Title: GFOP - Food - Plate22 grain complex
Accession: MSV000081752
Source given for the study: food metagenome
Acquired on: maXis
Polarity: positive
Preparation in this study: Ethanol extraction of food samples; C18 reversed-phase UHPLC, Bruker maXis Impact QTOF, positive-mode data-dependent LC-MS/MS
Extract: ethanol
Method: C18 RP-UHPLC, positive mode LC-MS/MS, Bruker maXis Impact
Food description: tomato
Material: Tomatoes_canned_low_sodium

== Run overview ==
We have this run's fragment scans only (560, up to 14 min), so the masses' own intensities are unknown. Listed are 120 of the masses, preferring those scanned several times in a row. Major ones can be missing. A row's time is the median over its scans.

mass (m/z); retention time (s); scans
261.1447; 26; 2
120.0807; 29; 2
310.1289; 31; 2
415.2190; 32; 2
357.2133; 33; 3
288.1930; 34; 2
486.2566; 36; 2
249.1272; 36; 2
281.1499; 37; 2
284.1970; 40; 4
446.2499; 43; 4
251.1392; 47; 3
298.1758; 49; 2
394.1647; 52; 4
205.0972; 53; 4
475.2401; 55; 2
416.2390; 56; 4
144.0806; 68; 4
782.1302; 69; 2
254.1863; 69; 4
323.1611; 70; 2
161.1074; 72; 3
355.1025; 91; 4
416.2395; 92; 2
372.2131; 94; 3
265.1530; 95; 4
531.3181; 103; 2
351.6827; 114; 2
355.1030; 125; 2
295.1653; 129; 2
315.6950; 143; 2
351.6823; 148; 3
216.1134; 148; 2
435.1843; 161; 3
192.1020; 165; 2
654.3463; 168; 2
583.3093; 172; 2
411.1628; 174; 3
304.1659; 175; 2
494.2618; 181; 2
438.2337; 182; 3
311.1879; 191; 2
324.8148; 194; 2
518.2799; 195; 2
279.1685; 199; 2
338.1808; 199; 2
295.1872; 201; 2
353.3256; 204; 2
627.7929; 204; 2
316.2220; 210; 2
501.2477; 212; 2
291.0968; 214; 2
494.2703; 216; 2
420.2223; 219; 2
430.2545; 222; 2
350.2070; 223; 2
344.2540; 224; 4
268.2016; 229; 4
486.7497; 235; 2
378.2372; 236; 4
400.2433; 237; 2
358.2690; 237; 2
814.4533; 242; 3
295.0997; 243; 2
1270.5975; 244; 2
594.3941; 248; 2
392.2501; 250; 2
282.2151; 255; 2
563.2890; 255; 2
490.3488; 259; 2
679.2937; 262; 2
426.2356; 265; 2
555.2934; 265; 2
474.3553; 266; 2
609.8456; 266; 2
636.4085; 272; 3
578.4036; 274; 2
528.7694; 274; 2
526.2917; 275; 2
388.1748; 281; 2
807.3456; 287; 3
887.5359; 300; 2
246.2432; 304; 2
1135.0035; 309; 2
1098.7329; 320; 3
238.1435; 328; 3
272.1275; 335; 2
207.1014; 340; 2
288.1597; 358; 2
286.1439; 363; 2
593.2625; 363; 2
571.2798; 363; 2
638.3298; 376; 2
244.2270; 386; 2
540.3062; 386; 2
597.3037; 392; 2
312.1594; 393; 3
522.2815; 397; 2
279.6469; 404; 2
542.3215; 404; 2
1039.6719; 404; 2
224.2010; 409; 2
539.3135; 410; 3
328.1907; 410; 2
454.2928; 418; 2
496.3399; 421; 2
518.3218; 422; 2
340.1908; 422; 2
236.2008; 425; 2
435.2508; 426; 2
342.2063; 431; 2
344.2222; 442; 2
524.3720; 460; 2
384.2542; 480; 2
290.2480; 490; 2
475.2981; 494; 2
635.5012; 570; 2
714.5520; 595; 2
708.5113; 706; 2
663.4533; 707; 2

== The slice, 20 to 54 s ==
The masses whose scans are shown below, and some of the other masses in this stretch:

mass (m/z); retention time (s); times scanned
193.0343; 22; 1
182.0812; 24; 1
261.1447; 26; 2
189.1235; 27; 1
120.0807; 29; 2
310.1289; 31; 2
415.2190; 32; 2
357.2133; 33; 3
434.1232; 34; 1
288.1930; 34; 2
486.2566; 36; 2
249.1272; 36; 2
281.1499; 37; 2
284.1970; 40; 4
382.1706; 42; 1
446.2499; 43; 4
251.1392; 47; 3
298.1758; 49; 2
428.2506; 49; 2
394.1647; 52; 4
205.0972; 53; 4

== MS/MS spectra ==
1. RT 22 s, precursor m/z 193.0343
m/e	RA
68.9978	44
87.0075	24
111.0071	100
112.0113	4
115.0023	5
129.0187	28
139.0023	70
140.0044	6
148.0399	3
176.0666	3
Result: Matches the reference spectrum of Citric acid. Formula C6H8O7, ion [M+H]+, structure O=C(O)CC(O)(CC(=O)O)C(=O)O. Isomers are not excluded. Belongs to Organic acids and derivatives > Carboxylic acids and derivatives.
Peak assignments: 68.9978 = C3HO2+; 87.0075 = C3H3O3+; 111.0071 = C5H3O3+; 115.0023 = C4H3O4+ (C2H6O3 lost); 129.0187 = C5H5O4+ (CH2O2 + H2O lost)

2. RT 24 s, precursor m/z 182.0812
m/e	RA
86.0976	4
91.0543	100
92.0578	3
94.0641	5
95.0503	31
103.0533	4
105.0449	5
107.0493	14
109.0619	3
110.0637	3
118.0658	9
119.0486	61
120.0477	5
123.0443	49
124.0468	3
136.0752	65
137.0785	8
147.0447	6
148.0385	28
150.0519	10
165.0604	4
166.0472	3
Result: Tentative: Tyrosine (C9H11NO3, [M+H]+), NC(Cc1ccc(O)cc1)C(=O)O, or a close isomer. The isomer 3-Hydroxyphenylalanine (NC(Cc1cccc(O)c1)C(=O)O) fits about as well. Class: Organic acids and derivatives / Carboxylic acids and derivatives.
Peak assignments: 91.0543 = C7H7+ (C2H5NO3 lost); 103.0533 = C8H7+ (CH5NO3 lost); 118.0658 = C8H8N+ (CH2O2 + H2O lost); 119.0486 = C8H7O+ (CH5NO2 lost); 123.0443 = C7H7O2+ (C2H5NO lost); 136.0752 = C8H10NO+ (CH2O2 lost); 147.0447 = C9H7O2+ (H2O + NH3 lost)

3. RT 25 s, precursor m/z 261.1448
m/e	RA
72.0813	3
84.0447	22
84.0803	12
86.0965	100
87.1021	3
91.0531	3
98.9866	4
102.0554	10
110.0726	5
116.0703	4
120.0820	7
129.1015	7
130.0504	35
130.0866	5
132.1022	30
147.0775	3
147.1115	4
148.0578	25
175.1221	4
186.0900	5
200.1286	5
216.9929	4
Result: Ion C11H21N2O5+, likely [M+H]+ of C11H20N2O5; structure open. Class: Carboxylic acids and derivatives.
Peak assignments: 84.0447 = C4H6NO+; 84.0803 = C5H10N+; 86.0965 = C5H12N+; 102.0554 = C4H8NO2+; 130.0504 = C5H8NO3+; 130.0866 = C6H12NO2+; 132.1022 = C6H14NO2+; 200.1286 = C10H18NO3+ (CH3NO2 lost)

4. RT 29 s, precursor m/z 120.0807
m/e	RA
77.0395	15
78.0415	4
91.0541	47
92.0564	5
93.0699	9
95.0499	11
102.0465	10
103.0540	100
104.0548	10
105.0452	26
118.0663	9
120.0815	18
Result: Ion formula C8H10N+; adduct and structure open. Possibly formed in the source.
Peak assignments: 91.0541 = C7H7+ (CH3N lost); 93.0699 = C7H9+ (HCN lost); 102.0465 = C8H6+•; 103.0540 = C8H7+ (NH3 lost)

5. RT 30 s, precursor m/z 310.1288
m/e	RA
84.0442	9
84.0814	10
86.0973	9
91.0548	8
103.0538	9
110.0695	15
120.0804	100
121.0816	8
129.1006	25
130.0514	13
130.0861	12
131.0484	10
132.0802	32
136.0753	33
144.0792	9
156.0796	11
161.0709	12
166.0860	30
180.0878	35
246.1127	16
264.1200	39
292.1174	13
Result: Ion formula C15H20NO6+; adduct and structure open. Class: Carboxylic acids and derivatives.
Peak assignments: 84.0442 = C4H6NO+; 84.0814 = C5H10N+; 86.0973 = C5H12N+; 91.0548 = C7H7+; 103.0538 = C8H7+; 130.0861 = C6H12NO2+; 131.0484 = C9H7O+; 132.0802 = C9H10N+; 136.0753 = C8H10NO+; 156.0796 = C11H10N+; 166.0860 = C9H12NO2+; 246.1127 = C14H16NO3+ (CH2O2 + H2O lost); 292.1174 = C15H18NO5+ (H2O lost)
Candidates for C15H21NO7 [M+H-H2O]+, with the chance of each: 0.27 O=CC(NC(Cc1ccccc1)C(=O)O)C(O)C(O)C(O)CO; 0.73 something else

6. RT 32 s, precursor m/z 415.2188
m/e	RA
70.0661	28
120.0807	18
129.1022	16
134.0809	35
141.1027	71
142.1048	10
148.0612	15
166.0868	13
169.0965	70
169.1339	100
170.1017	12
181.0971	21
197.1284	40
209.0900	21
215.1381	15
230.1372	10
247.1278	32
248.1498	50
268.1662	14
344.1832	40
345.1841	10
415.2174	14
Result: Ion C18H31N4O7+, likely [M+H]+ of C18H30N4O7; structure open.
Peak assignments: 134.0809 = C5H12NO3+; 141.1027 = C7H13N2O+; 148.0612 = C5H10NO4+; 166.0868 = C9H12NO2+; 169.0965 = C8H13N2O2+; 169.1339 = C9H17N2O+; 181.0971 = C9H13N2O2+; 197.1284 = C10H17N2O2+; 215.1381 = C10H19N2O3+; 247.1278 = C10H19N2O5+; 248.1498 = C11H22NO5+; 268.1662 = C13H22N3O3+; 415.2174 = C18H31N4O7+ (precursor)
Candidates for C18H30N4O7 [M+H]+, with the chance of each: 0.16 CC(N)C(=O)N1CCCC1C(=O)NC(C(=O)NC(CCC(=O)O)C(=O)O)C(C)C (in silico); 0.84 something else

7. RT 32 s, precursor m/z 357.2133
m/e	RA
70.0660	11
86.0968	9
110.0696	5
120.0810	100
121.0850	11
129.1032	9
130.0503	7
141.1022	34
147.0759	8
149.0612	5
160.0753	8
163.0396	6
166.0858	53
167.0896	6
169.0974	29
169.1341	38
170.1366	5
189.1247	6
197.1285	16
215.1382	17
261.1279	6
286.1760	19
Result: Ion C16H29N4O5+, likely [M+H]+ of C16H28N4O5; structure open. Class: Polypeptides.
Peak assignments: 70.0660 = C4H8N+; 86.0968 = C5H12N+; 130.0503 = C5H8NO3+; 141.1022 = C7H13N2O+; 147.0759 = C5H11N2O3+; 160.0753 = C10H10NO+; 163.0396 = C9H7O3+; 166.0858 = C9H12NO2+; 169.0974 = C8H13N2O2+; 169.1341 = C9H17N2O+; 197.1285 = C10H17N2O2+; 215.1382 = C10H19N2O3+; 286.1760 = C13H24N3O4+ (C3H5NO lost)
Candidates for C16H28N4O5 [M+H]+, with the chance of each: 0.13 CC(N)C(=O)N1CCCC1C(=O)NC(C(=O)NC(C)C(=O)O)C(C)C (in silico); 0.87 something else

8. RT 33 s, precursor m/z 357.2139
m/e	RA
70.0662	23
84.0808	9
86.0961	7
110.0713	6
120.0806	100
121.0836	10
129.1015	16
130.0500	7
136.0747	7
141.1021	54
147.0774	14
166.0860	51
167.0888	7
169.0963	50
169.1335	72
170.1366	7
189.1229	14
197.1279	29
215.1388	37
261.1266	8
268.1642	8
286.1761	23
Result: Ion C16H29N4O5+, likely [M+H]+ of C16H28N4O5; structure open. Class: Polypeptides.
Peak assignments: 84.0808 = C5H10N+; 86.0961 = C5H12N+; 110.0713 = C5H8N3+; 130.0500 = C5H8NO3+; 136.0747 = C8H10NO+; 141.1021 = C7H13N2O+; 166.0860 = C9H12NO2+; 169.0963 = C8H13N2O2+; 169.1335 = C9H17N2O+; 189.1229 = C8H17N2O3+; 197.1279 = C10H17N2O2+; 215.1388 = C10H19N2O3+; 268.1642 = C13H22N3O3+ (C3H7NO2 lost); 286.1761 = C13H24N3O4+ (C3H5NO lost)
Candidates for C16H28N4O5 [M+H]+, with the chance of each: 0.13 CC(N)C(=O)N1CCCC1C(=O)NC(C(=O)NC(C)C(=O)O)C(C)C (in silico); 0.87 something else

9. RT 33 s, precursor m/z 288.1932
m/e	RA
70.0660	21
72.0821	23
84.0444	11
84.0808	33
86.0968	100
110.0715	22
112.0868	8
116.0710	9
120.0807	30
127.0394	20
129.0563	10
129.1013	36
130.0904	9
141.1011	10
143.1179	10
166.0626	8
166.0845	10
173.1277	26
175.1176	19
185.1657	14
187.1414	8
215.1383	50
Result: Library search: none. No confident formula. Small ions: 143.1179 C7H15N2O+, 127.0394 C6H7O3+, 116.0710 C5H10NO2+, 86.0968 C5H12N+, 84.0808 C5H10N+, 84.0444 C4H6NO+.

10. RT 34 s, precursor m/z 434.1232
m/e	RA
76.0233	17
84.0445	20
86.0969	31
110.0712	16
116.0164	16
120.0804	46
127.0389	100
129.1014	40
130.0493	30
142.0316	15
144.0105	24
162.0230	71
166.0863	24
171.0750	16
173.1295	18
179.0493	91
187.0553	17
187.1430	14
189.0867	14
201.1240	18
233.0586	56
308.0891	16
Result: Tentative composition C16H24N3O9S+. Class: Carboxylic acids and derivatives.
Peak assignments: 84.0445 = C4H6NO+; 86.0969 = C5H12N+; 110.0712 = C5H8N3+; 116.0164 = C4H6NOS+; 127.0389 = C6H7O3+; 130.0493 = C5H8NO3+; 142.0316 = C6H8NOS+; 144.0105 = C5H6NO2S+; 166.0863 = C9H12NO2+; 179.0493 = C13H7O+; 187.0553 = C3H11N2O7+; 187.1430 = C9H19N2O2+; 189.0867 = C7H13N2O4+; 201.1240 = C9H17N2O3+

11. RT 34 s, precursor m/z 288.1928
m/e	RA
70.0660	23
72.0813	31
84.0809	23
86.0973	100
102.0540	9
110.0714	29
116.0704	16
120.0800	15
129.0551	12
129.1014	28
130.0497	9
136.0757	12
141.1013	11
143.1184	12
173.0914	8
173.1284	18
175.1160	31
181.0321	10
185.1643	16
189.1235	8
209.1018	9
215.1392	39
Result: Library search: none. No confident formula. Small ions: 173.1284 C8H17N2O2+, 173.0914 C7H13N2O3+, 143.1184 C7H15N2O+, 136.0757 C8H10NO+, 130.0497 C5H8NO3+, 129.0551 C6H9O3+, 116.0704 C5H10NO2+, 102.0540 C4H8NO2+, 84.0809 C5H10N+, 72.0813 C4H10N+.

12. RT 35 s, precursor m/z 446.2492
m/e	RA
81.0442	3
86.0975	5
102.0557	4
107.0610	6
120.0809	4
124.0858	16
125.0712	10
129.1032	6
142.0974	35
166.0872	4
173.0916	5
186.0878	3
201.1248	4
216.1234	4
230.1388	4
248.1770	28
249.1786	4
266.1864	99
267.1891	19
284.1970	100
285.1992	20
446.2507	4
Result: Ion C20H36N3O8+, likely [M+H]+ of C20H35N3O8; structure open.
Peak assignments: 107.0610 = C6H7N2+; 124.0858 = C6H10N3+; 125.0712 = C6H9N2O+; 142.0974 = C6H12N3O+; 173.0916 = C7H13N2O3+; 216.1234 = C10H18NO4+; 248.1770 = C16H24O2+•; 266.1864 = C14H24N3O2+; 284.1970 = C14H26N3O3+; 446.2507 = C20H36N3O8+ (precursor)

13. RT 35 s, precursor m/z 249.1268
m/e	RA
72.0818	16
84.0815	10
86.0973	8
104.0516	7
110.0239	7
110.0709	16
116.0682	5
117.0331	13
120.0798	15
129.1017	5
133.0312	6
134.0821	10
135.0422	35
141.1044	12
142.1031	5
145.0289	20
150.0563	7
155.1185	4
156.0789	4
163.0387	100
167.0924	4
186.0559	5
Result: Tentative composition C10H21N2O3S+. This spectrum alone may not be enough to confirm it. Much of the strong signal is not assigned to this ion.

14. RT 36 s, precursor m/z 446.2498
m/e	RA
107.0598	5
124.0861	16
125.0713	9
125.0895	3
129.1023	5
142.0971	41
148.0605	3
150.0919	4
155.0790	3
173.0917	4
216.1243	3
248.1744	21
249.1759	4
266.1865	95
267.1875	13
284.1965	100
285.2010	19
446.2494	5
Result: Ion C20H36N3O8+, likely [M+H]+ of C20H35N3O8; structure open.
Peak assignments: 107.0598 = C6H7N2+; 124.0861 = C6H10N3+; 125.0713 = C6H9N2O+; 142.0971 = C6H12N3O+; 248.1744 = C14H22N3O+; 266.1865 = C14H24N3O2+; 284.1965 = C14H26N3O3+; 446.2494 = C20H36N3O8+ (precursor)

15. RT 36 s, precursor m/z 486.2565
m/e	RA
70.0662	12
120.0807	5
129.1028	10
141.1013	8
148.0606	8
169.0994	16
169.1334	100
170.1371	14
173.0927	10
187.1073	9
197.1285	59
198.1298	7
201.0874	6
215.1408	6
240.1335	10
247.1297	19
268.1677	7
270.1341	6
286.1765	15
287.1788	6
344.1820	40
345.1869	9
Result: Ion C21H36N5O8+, likely [M+H]+ of C21H35N5O8; structure open. Class: Polypeptides.
Peak assignments: 141.1013 = C7H13N2O+; 169.1334 = C9H17N2O+; 173.0927 = C7H13N2O3+; 187.1073 = C8H15N2O3+; 197.1285 = C10H17N2O2+; 201.0874 = C8H13N2O4+; 240.1335 = C11H18N3O3+; 247.1297 = C10H19N2O5+; 270.1341 = C13H20NO5+; 286.1765 = C13H24N3O4+; 344.1820 = C15H26N3O6+
Candidates for C21H35N5O8 [M+H]+, with the chance of each: 0.23 CC(N)C(=O)NC(C)C(=O)N1CCCC1C(=O)NC(C(=O)NC(CCC(=O)O)C(=O)O)C(C)C (in silico); 0.77 something else

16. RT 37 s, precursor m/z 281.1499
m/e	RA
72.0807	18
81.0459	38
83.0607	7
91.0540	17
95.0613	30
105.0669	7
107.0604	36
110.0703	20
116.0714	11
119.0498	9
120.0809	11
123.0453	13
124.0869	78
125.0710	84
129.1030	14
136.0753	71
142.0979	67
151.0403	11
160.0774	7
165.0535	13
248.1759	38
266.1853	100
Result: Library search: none. No confident formula. Small ions: 125.0710 C6H9N2O+, 110.0703 C5H8N3+, 107.0604 C6H7N2+, 91.0540 C7H7+, 83.0607 C4H7N2+, 72.0807 C4H10N+.

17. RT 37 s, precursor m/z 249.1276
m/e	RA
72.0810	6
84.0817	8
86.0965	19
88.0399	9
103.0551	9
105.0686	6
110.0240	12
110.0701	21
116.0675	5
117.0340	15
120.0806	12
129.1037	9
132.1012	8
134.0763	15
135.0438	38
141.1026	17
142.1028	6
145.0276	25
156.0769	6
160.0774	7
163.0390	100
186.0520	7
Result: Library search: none. No confident formula. Small ions: 141.1026 C7H13N2O+, 88.0399 C3H6NO2+, 86.0965 C5H12N+, 72.0810 C4H10N+.

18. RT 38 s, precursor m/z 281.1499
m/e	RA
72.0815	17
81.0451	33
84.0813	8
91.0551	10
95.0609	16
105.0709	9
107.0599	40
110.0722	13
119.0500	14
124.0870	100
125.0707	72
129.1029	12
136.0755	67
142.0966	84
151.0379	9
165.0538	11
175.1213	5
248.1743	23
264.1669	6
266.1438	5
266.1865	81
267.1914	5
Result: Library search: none. No confident formula. Small ions: 136.0755 C8H10NO+, 107.0599 C6H7N2+, 95.0609 C5H7N2+, 84.0813 C5H10N+, 81.0451 C4H5N2+, 72.0815 C4H10N+.

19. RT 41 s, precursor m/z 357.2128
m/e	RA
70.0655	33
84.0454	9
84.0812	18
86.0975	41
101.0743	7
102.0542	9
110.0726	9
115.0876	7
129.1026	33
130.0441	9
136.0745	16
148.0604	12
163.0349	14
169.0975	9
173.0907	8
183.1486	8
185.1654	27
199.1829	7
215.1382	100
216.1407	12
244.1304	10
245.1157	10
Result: Ion C16H29N4O5+, likely [M+H]+ of C16H28N4O5; structure open. Class: Polypeptides. A better scan would help confirm this.
Peak assignments: 70.0655 = C4H8N+; 84.0812 = C5H10N+; 102.0542 = C4H8NO2+; 136.0745 = C6H8N4+•; 148.0604 = C5H10NO4+; 163.0349 = C4H7N2O5+; 169.0975 = C8H13N2O2+; 183.1486 = C10H19N2O+; 185.1654 = C10H21N2O+; 215.1382 = C10H19N2O3+
Candidates for C16H28N4O5 [M+H]+, with the chance of each: 0.10 CC(N)C(=O)N1CCCC1C(=O)NC(C(=O)NC(C)C(=O)O)C(C)C (in silico); 0.90 something else

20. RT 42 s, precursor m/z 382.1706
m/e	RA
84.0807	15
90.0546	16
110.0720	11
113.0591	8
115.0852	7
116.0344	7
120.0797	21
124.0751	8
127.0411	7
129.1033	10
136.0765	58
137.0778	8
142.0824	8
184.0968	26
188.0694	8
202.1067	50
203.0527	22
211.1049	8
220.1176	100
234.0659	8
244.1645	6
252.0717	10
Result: Ion C15H28NO10+, likely [M+H]+ of C15H27NO10; structure open.
Peak assignments: 84.0807 = C5H10N+; 90.0546 = C3H8NO2+; 113.0591 = C6H9O2+; 116.0344 = C4H6NO3+; 124.0751 = C7H10NO+; 184.0968 = C9H14NO3+; 188.0694 = C11H10NO2+; 202.1067 = C9H16NO4+; 220.1176 = C9H18NO5+; 252.0717 = C8H14NO8+
Candidates for C15H27NO10 [M+H]+, with the chance of each: 0.05 CC(=O)NC1C(C)OC(CO)C(O)C1OC1OC(CO)C(O)C(O)C1O; 0.04 CC(C)(COC1OC(CO)C(O)C(O)C1O)C(O)C(=O)NCCC(=O)O; 0.04 CC(=O)NC1C(C)OC(CO)C(OC2OC(CO)C(O)C(O)C2O)C1O; 0.87 something else

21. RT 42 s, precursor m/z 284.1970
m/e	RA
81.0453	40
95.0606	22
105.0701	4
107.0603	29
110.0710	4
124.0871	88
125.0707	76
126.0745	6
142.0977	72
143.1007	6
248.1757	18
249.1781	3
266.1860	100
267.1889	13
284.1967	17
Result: Ion C14H26N3O3+, likely [M+H]+ of C14H25N3O3; structure open.
Peak assignments: 81.0453 = C4H5N2+; 95.0606 = C5H7N2+; 107.0603 = C6H7N2+; 124.0871 = C6H10N3+; 125.0707 = C6H9N2O+; 142.0977 = C6H12N3O+; 248.1757 = C14H22N3O+ (2 H2O lost); 266.1860 = C14H24N3O2+ (H2O lost); 284.1967 = C14H26N3O3+ (precursor)
Candidates for C14H25N3O3 [M+H]+, with the chance of each: 0.07 CCCCCC(O)CC(=O)NC(CO)Cc1cnc[nH]1 (in silico); 0.03 CCC(O)CCCCC(=O)NC(CO)Cc1cnc[nH]1 (in silico); 0.03 O=C(CCCCCCCO)NC(CO)Cc1cnc[nH]1 (in silico); 0.87 something else

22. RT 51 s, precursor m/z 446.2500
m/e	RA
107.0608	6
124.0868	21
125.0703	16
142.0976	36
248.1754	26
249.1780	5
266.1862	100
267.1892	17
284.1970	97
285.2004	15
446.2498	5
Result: Ion C20H36N3O8+, likely [M+H]+ of C20H35N3O8; structure open.
Peak assignments: 107.0608 = C6H7N2+; 124.0868 = C6H10N3+; 125.0703 = C6H9N2O+; 142.0976 = C6H12N3O+; 248.1754 = C14H22N3O+; 266.1862 = C14H24N3O2+; 284.1970 = C14H26N3O3+; 446.2498 = C20H36N3O8+ (precursor)

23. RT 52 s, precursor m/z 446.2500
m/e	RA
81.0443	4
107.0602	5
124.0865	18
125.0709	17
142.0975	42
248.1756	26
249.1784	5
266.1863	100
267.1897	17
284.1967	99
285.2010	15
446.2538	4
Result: Ion C20H36N3O8+, likely [M+H]+ of C20H35N3O8; structure open.
Peak assignments: 107.0602 = C6H7N2+; 124.0865 = C6H10N3+; 125.0709 = C6H9N2O+; 142.0975 = C6H12N3O+; 248.1756 = C14H22N3O+; 266.1863 = C14H24N3O2+; 284.1967 = C14H26N3O3+; 446.2538 = C20H36N3O8+ (precursor)

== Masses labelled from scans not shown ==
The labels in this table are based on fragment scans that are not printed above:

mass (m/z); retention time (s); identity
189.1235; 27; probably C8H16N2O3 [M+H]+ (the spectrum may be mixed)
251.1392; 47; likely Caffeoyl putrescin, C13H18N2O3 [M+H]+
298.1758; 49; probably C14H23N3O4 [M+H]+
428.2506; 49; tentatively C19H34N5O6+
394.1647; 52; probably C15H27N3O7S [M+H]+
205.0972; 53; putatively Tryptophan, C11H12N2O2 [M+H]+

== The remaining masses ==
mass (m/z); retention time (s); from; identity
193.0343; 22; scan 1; putatively Citric acid, C6H8O7 [M+H]+
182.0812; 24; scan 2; tentatively Tyrosine or an isomer, C9H11NO3 [M+H]+
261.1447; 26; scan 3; probably C11H20N2O5 [M+H]+
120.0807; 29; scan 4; C8H10N+
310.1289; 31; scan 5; C15H20NO6+
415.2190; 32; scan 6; probably C18H30N4O7 [M+H]+
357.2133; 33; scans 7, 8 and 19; probably C16H28N4O5 [M+H]+
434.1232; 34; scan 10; tentatively C16H24N3O9S+
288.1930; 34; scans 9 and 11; not assigned
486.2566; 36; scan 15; probably C21H35N5O8 [M+H]+
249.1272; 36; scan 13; tentatively C10H21N2O3S+ (the spectrum may be mixed)
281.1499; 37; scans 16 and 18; not assigned
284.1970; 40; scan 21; probably C14H25N3O3 [M+H]+
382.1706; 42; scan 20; probably C15H27NO10 [M+H]+
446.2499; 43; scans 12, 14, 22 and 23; probably C20H35N3O8 [M+H]+